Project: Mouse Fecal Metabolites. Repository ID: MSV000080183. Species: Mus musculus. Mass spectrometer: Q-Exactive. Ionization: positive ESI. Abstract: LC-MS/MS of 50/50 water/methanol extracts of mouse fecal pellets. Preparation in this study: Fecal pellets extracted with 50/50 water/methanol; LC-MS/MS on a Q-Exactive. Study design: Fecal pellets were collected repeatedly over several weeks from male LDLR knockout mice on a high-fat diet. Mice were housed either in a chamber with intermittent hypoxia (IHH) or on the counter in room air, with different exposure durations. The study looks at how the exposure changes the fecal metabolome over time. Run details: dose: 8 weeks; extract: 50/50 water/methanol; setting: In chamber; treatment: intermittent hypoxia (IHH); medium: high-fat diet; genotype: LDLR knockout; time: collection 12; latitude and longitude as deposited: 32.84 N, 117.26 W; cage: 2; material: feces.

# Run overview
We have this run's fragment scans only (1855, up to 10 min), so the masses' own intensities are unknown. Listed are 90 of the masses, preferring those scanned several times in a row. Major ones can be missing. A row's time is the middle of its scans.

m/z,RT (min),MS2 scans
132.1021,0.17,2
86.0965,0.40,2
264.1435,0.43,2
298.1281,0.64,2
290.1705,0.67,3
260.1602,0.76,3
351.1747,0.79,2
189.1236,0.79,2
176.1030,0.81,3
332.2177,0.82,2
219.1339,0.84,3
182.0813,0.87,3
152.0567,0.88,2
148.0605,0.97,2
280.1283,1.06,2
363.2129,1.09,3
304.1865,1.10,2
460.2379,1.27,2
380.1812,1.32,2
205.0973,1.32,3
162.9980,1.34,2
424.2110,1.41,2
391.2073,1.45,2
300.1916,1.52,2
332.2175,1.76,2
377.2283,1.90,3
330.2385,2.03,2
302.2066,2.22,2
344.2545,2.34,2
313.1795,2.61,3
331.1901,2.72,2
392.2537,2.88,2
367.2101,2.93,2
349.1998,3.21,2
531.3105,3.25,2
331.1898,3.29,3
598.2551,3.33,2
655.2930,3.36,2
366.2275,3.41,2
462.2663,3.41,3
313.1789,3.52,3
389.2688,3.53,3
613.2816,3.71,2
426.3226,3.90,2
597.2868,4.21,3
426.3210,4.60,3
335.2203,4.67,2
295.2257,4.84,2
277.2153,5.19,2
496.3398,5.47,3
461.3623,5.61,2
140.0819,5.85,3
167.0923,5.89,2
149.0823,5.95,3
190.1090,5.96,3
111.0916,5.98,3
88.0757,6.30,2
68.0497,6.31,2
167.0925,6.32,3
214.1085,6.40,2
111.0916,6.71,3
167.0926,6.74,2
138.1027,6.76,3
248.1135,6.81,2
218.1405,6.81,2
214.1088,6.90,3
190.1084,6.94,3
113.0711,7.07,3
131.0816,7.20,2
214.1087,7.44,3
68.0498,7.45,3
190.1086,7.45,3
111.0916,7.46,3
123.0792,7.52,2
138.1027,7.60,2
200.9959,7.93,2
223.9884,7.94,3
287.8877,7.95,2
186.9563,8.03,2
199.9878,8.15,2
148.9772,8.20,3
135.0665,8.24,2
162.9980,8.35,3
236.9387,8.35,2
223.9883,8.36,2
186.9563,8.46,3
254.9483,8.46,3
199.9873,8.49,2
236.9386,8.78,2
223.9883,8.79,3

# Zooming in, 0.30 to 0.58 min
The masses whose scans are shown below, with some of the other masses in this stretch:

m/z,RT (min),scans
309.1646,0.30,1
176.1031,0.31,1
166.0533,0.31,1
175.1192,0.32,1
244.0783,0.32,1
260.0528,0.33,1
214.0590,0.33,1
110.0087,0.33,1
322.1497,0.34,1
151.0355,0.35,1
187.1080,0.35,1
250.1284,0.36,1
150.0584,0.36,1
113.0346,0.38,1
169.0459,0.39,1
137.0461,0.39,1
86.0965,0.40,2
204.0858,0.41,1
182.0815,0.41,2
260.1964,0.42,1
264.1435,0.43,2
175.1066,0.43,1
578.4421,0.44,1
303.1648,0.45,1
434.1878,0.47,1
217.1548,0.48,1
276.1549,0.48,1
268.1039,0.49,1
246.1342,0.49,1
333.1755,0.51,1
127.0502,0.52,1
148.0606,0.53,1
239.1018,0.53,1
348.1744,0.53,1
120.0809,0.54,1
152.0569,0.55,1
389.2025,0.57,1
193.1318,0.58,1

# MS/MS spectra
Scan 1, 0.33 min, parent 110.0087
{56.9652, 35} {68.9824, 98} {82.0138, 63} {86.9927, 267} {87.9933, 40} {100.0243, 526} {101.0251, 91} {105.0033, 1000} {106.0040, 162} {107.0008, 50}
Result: Likely magnesium adduct ion: MgC3H4NO2+. (p = 0.96)

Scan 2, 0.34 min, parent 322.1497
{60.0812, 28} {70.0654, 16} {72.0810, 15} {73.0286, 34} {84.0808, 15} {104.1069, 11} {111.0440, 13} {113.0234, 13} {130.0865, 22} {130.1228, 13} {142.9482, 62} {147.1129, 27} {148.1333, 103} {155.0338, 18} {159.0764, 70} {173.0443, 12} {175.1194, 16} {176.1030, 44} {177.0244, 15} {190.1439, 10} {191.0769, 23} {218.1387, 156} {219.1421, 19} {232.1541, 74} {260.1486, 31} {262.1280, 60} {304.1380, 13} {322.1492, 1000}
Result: Ion formula probably C13H24NO8+. (p = 0.75).
Assigned peaks: 60.0812 = C3H10N+; 70.0654 = C4H8N+; 72.0810 = C4H10N+; 73.0286 = C3H5O2+; 84.0808 = C5H10N+; 104.1069 = C5H14NO+; 111.0440 = C6H7O2+; 113.0234 = C5H5O3+; 130.0865 = C6H12NO2+; 130.1228 = C7H16NO+; 148.1333 = C7H18NO2+; 155.0338 = C7H7O4+; 173.0443 = C7H9O5+; 190.1439 = C9H20NO3+; 218.1387 = C10H20NO4+; 232.1541 = C11H22NO4+ (C2H2O4 lost); 260.1486 = C12H22NO5+ (CH2O3 lost); 262.1280 = C11H20NO6+ (C2H4O2 lost); 304.1380 = C13H22NO7+ (H2O lost); 322.1492 = precursor

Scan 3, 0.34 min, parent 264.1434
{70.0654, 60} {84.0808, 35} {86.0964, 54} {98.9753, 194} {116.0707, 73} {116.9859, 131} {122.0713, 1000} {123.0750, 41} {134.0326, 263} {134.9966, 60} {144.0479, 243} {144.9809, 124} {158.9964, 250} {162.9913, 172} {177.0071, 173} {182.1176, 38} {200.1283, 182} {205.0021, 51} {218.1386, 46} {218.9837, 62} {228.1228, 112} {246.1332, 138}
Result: Composition C11H22NO6+; not identified further. A better scan would help confirm this. Some main peaks are unassigned, so the spectrum may be mixed.

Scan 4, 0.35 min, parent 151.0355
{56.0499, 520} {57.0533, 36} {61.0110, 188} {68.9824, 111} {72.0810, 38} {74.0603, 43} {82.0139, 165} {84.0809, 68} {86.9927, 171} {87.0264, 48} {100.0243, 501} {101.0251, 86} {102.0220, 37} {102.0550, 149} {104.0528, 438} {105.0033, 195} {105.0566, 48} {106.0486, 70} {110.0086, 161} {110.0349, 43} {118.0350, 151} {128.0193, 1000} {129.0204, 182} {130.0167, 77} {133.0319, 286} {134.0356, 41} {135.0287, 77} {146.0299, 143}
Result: Likely magnesium adduct ion: MgC5H7N2O2+. A better scan would help confirm this. (p = 0.77)

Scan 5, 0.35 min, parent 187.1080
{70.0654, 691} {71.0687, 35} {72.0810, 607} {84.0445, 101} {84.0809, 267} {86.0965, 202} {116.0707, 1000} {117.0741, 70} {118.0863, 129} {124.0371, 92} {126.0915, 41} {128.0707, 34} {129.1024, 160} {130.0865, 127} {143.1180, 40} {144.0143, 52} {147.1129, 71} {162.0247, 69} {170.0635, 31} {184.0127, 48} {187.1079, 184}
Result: [M+H]+ of C8H14N2O3; probably Alanyl-proline, CC(N)C(=O)N1CCCC1C(=O)O or a near isomer. (p = 0.73). Likely class: Carboxylic acids and derivatives.
Assigned peaks: 70.0654 = C4H8N+; 72.0810 = C4H10N+; 84.0445 = C4H6NO+; 84.0809 = C5H10N+; 86.0965 = C5H12N+; 116.0707 = C5H10NO2+ (C3H5NO lost); 118.0863 = C5H12NO2+ (C3H3NO lost); 126.0915 = C7H12NO+ (CH3NO2 lost); 129.1024 = C6H13N2O+ (C2H2O2 lost); 130.0865 = C6H12NO2+ (C2H3NO lost); 143.1180 = C7H15N2O+ (CO2 lost); 187.1079 = precursor

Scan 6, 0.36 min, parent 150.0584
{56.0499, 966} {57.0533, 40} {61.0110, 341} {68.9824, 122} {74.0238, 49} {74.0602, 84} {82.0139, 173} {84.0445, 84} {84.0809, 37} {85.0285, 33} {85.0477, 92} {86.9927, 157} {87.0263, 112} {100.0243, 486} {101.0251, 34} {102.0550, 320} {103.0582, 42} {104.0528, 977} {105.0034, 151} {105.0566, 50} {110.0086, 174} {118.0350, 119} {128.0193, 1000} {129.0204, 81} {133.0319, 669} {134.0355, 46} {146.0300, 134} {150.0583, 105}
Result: [M+H]+ of C5H11NO2S: Methionine, CSCCC(N)C(=O)O. (p = 0.92). Likely class: Carboxylic acids and derivatives.
Assigned peaks: 56.0499 = C3H6N+ (C2H6O2S lost); 61.0110 = C2H5S+ (C3H7NO2 lost); 74.0238 = C2H4NO2+ (C3H8S lost); 74.0602 = C3H8NO+ (C2H4OS lost); 84.0445 = C4H6NO+; 87.0263 = C4H7S+ (CH5NO2 lost); 102.0550 = C4H8NO2+ (CH4S lost); 104.0528 = C4H10NS+ (CH2O2 lost); 133.0319 = C5H9O2S+ (NH3 lost); 150.0583 = precursor
Possible structures for C5H11NO2S [M+H]+ (probability): Methionine, CSCCC(N)C(=O)O 0.92; other 0.08

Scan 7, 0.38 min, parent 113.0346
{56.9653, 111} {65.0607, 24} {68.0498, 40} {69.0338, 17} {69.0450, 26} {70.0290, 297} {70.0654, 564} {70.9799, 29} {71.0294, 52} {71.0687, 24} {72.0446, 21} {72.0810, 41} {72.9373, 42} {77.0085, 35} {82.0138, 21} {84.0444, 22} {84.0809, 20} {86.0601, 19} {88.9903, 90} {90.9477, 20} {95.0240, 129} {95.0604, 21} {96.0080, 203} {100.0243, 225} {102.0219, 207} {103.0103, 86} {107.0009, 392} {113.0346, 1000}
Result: Composition C4H5N2O2+; not identified further.

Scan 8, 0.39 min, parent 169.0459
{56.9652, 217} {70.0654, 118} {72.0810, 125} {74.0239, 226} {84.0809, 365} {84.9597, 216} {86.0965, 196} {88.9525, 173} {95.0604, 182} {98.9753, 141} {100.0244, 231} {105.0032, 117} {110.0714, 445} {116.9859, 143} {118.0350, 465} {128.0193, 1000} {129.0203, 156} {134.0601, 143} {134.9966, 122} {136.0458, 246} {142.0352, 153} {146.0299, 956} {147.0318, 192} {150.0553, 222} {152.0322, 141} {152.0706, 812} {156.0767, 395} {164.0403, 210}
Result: Losses from the precursor: HCN to 142.0352.

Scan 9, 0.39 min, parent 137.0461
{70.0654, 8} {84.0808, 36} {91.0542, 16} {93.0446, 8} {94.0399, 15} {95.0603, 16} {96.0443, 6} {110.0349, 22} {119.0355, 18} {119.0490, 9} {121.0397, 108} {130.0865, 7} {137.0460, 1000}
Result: Likely formula C5H4N4O ([M+H]+, ion C5H5N4O+).

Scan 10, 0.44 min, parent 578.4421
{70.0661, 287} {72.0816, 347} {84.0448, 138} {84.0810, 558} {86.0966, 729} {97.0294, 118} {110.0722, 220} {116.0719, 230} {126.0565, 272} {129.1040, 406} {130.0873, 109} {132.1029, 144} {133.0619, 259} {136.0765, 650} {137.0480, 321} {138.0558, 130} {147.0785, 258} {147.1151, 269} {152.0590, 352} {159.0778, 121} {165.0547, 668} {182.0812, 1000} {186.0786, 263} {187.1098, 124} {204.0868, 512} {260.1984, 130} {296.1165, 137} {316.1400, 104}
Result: Small ions: 138.0558 C7H8NO2+, 136.0765 C8H10NO+, 132.1029 C6H14NO2+, 130.0873 C6H12NO2+, 116.0719 C5H10NO2+, 97.0294 C5H5O2+, 86.0966 C5H12N+, 84.0810 C5H10N+, 84.0448 C4H6NO+, 72.0816 C4H10N+, 70.0661 C4H8N+. Commonly read as 136.0765 (tyrosine immonium), 86.0966 (leucine or isoleucine immonium), 84.0810 (lysine or pipecolate immonium), though other structures fit.

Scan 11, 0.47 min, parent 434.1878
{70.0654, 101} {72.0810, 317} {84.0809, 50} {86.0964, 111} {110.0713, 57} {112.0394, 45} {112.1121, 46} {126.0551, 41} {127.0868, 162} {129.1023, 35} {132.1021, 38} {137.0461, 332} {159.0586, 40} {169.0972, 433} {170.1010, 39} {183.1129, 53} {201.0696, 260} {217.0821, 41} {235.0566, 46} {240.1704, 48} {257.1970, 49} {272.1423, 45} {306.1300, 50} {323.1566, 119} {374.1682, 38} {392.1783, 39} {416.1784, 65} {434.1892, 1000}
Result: Likely formula C17H31N5O4S2 ([M+H]+, ion C17H32N5O4S2+). (p = 0.83). Likely class: Carboxylic acids and derivatives.
Assigned peaks: 70.0654 = C4H8N+; 72.0810 = C4H10N+; 84.0809 = C5H10N+; 86.0964 = C5H12N+; 110.0713 = C5H8N3+; 112.0394 = C5H6NO2+; 112.1121 = C7H14N+; 126.0551 = C6H8NO2+; 127.0868 = C6H11N2O+; 129.1023 = C6H13N2O+; 132.1021 = C6H14NO2+; 159.0586 = C6H11N2OS+; 169.0972 = C8H13N2O2+; 183.1129 = C9H15N2O2+; 217.0821 = C9H17N2S2+; 240.1704 = C12H22N3O2+; 257.1970 = C12H25N4O2+; 272.1423 = C12H22N3O2S+; 306.1300 = C12H24N3O2S2+; 323.1566 = C12H27N4O2S2+; 374.1682 = C15H28N5O2S2+ (C2H4O2 lost); 392.1783 = C15H30N5O3S2+ (C2H2O lost); 416.1784 = C17H30N5O3S2+ (H2O lost); 434.1892 = precursor

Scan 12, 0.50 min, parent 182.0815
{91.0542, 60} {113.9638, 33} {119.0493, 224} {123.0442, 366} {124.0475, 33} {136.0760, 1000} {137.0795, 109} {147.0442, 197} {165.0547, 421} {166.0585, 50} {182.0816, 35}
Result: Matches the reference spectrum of Tyrosine. Formula C9H11NO3, ion [M+H]+, structure NC(Cc1ccc(O)cc1)C(=O)O. Belongs to Organic acids and derivatives / Carboxylic acids and derivatives.
Assigned peaks: 91.0542 = C7H7+ (C2H5NO3 lost); 119.0493 = C8H7O+ (CH5NO2 lost); 123.0442 = C7H7O2+ (C2H5NO lost); 136.0760 = C8H10NO+ (CH2O2 lost); 147.0442 = C9H7O2+ (H2O + NH3 lost); 165.0547 = C9H9O3+ (NH3 lost); 182.0816 = precursor

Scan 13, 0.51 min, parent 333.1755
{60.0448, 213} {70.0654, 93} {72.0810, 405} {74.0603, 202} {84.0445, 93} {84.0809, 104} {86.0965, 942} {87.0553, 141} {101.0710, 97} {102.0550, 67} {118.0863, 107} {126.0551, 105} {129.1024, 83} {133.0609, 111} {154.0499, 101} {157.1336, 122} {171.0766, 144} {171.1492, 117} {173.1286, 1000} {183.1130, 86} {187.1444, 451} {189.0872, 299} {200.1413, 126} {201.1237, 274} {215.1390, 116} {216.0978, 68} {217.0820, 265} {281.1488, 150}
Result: Likely formula C13H24N4O6 ([M+H]+, ion C13H25N4O6+). (p = 0.96).
Assigned peaks: 60.0448 = C2H6NO+; 70.0654 = C4H8N+; 72.0810 = C4H10N+; 74.0603 = C3H8NO+; 84.0445 = C4H6NO+; 84.0809 = C5H10N+; 86.0965 = C5H12N+; 87.0553 = C3H7N2O+; 101.0710 = C4H9N2O+; 102.0550 = C4H8NO2+; 118.0863 = C5H12NO2+; 126.0551 = C6H8NO2+; 129.1024 = C6H13N2O+; 133.0609 = C4H9N2O3+; 154.0499 = C7H8NO3+; 157.1336 = C8H17N2O+; 171.0766 = C7H11N2O3+; 171.1492 = C9H19N2O+; 173.1286 = C8H17N2O2+; 183.1130 = C9H15N2O2+; 187.1444 = C9H19N2O2+; 189.0872 = C7H13N2O4+; 201.1237 = C9H17N2O3+; 215.1390 = C10H19N2O3+; 216.0978 = C8H14N3O4+; 217.0820 = C8H13N2O5+

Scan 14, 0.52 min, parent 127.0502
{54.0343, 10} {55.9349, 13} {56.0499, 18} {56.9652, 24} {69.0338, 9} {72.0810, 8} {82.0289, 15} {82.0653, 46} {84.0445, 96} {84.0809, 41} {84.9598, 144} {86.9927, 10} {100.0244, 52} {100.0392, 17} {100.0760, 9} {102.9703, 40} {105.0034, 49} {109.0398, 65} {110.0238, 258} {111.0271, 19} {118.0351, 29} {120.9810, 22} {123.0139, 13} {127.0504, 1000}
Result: Likely Thymine, Cc1cnc(O)nc1O (C5H6N2O2, [M+H]+). (p = 0.87). Likely class: Diazines.
Assigned peaks: 54.0343 = C3H4N+ (C2H3NO2 lost); 56.0499 = C3H6N+ (C2HNO2 lost); 82.0289 = C4H4NO+ (CH3NO lost); 84.0445 = C4H6NO+ (HNCO lost); 100.0392 = C4H6NO2+ (HCN lost); 109.0398 = C5H5N2O+ (H2O lost); 110.0238 = C5H4NO2+ (NH3 lost); 127.0504 = precursor
Possible structures for C5H6N2O2 [M+H]+ (probability): Thymine, Cc1cnc(O)nc1O 0.87; other 0.13

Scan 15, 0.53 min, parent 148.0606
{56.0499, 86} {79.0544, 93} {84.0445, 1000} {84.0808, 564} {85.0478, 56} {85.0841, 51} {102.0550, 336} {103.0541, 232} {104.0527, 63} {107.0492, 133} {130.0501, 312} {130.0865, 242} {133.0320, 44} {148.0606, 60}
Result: [M+H]+ of C5H9NO4: glutamic acid, NC(CCC(=O)O)C(=O)O. (p = 0.98). Likely class: Carboxylic acids and derivatives.
Assigned peaks: 56.0499 = C3H6N+ (C2H4O4 lost); 84.0445 = C4H6NO+ (CH2O2 + H2O lost); 102.0550 = C4H8NO2+ (CH2O2 lost); 130.0501 = C5H8NO3+ (H2O lost); 148.0606 = precursor
Possible structures for C5H9NO4 [M+H]+ (probability): glutamic acid, NC(CCC(=O)O)C(=O)O 0.98; other 0.02

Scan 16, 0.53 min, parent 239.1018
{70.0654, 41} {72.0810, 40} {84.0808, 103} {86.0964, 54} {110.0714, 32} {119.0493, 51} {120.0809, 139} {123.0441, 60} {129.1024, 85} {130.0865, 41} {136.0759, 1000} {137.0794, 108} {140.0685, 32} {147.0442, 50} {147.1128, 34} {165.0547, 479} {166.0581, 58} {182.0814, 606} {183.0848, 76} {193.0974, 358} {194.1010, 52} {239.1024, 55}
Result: C11H14N2O4, seen as [M+H]+. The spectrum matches Gly-Tyr, NCC(=O)NC(Cc1ccc(O)cc1)C(=O)O (MSI level 2).
Assigned peaks: 70.0654 = C4H8N+; 72.0810 = C4H10N+; 84.0808 = C5H10N+; 86.0964 = C5H12N+; 119.0493 = C8H7O+; 120.0809 = C8H10N+ phenylalanine immonium; 123.0441 = C7H7O2+; 130.0865 = C6H12NO2+; 136.0759 = C8H10NO+ tyrosine immonium; 147.0442 = C9H7O2+ (C2H8N2O2 lost); 165.0547 = C9H9O3+ (C2H6N2O lost); 182.0814 = C9H12NO3+ (C2H3NO lost); 193.0974 = C10H13N2O2+ (CH2O2 lost); 239.1024 = precursor

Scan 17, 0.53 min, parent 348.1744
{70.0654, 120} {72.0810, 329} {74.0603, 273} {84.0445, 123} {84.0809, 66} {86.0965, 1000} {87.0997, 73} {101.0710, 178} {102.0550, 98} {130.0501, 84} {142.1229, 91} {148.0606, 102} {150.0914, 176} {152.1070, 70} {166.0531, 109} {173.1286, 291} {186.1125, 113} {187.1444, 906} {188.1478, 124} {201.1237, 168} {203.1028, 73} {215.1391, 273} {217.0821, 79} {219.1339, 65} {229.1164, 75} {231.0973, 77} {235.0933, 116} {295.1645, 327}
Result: Likely formula C14H25N3O7 ([M+H]+, ion C14H26N3O7+). (p = 0.99). Likely class: Polypeptides.
Assigned peaks: 70.0654 = C4H8N+; 72.0810 = C4H10N+; 74.0603 = C3H8NO+; 84.0445 = C4H6NO+; 84.0809 = C5H10N+; 86.0965 = C5H12N+; 101.0710 = C4H9N2O+; 102.0550 = C4H8NO2+; 130.0501 = C5H8NO3+; 142.1229 = C8H16NO+; 148.0606 = C5H10NO4+; 150.0914 = C9H12NO+; 152.1070 = C9H14NO+; 166.0531 = C11H6N2+•; 173.1286 = C8H17N2O2+; 186.1125 = C9H16NO3+; 187.1444 = C9H19N2O2+; 201.1237 = C9H17N2O3+; 203.1028 = C8H15N2O4+; 215.1391 = C10H19N2O3+; 217.0821 = C8H13N2O5+; 219.1339 = C9H19N2O4+; 231.0973 = C9H15N2O5+; 235.0933 = C8H15N2O6+

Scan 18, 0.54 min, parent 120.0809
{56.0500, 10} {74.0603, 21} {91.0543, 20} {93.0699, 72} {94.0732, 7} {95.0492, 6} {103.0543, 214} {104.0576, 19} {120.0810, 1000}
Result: Composition C8H10N+; not identified further. Possibly formed in the source. (p = 1.00).
Assigned peaks: 56.0500 = C3H6N+ (C5H4 lost); 91.0543 = C7H7+ (CH3N lost); 93.0699 = C7H9+ (HCN lost); 103.0543 = C8H7+ (NH3 lost); 120.0810 = precursor

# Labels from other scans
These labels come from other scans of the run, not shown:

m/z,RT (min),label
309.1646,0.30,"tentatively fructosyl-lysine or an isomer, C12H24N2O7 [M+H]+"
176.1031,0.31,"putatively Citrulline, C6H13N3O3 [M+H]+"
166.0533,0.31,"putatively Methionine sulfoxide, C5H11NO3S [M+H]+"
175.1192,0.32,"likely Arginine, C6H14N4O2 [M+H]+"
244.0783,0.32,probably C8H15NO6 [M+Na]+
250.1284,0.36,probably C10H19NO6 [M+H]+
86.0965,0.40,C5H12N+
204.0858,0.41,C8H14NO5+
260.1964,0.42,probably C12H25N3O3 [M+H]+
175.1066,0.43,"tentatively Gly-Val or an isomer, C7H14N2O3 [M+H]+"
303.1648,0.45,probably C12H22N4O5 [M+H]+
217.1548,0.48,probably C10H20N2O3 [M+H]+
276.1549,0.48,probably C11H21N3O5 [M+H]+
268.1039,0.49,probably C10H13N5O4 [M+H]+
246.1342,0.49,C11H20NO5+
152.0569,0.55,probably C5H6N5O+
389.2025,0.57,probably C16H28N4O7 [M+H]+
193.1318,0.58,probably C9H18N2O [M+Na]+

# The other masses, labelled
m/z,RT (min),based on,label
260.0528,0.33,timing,probably [M+K]+ of the molecule that gives 244.0783 (C8H15NO6)
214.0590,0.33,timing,probably [M+K]+ of the molecule that gives 176.1031 (putatively Citrulline)
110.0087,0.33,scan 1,probably a magnesium adduct ion
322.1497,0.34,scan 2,tentatively C13H24NO8+
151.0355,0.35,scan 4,probably a magnesium adduct ion
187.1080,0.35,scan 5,"likely Alanyl-proline or an isomer, C8H14N2O3 [M+H]+"
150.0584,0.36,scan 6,"Methionine, C5H11NO2S [M+H]+"
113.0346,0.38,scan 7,probably C4H5N2O2+
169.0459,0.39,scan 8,unassigned
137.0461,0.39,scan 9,probably C5H4N4O [M+H]+
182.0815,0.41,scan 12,"putatively Tyrosine, C9H11NO3 [M+H]+"
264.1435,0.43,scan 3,probably C11H22NO6+ (the spectrum may be mixed)
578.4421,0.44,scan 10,unassigned
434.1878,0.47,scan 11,probably C17H31N5O4S2 [M+H]+
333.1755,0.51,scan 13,probably C13H24N4O6 [M+H]+
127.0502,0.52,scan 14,"likely Thymine, C5H6N2O2 [M+H]+"
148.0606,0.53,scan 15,"glutamic acid, C5H9NO4 [M+H]+"
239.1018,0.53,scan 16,"putatively Gly-Tyr, C11H14N2O4 [M+H]+"
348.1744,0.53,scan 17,probably C14H25N3O7 [M+H]+
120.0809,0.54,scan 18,C8H10N+

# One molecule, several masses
- At 0.31 min, 2 masses probably come from one molecule, putatively Citrulline (C6H13N3O3): 176.1031 [M+H]+ and 214.0590 [M+K]+.
- At 0.32 min, 2 masses probably come from one molecule, C8H15NO6: 244.0783 [M+Na]+ and 260.0528 [M+K]+.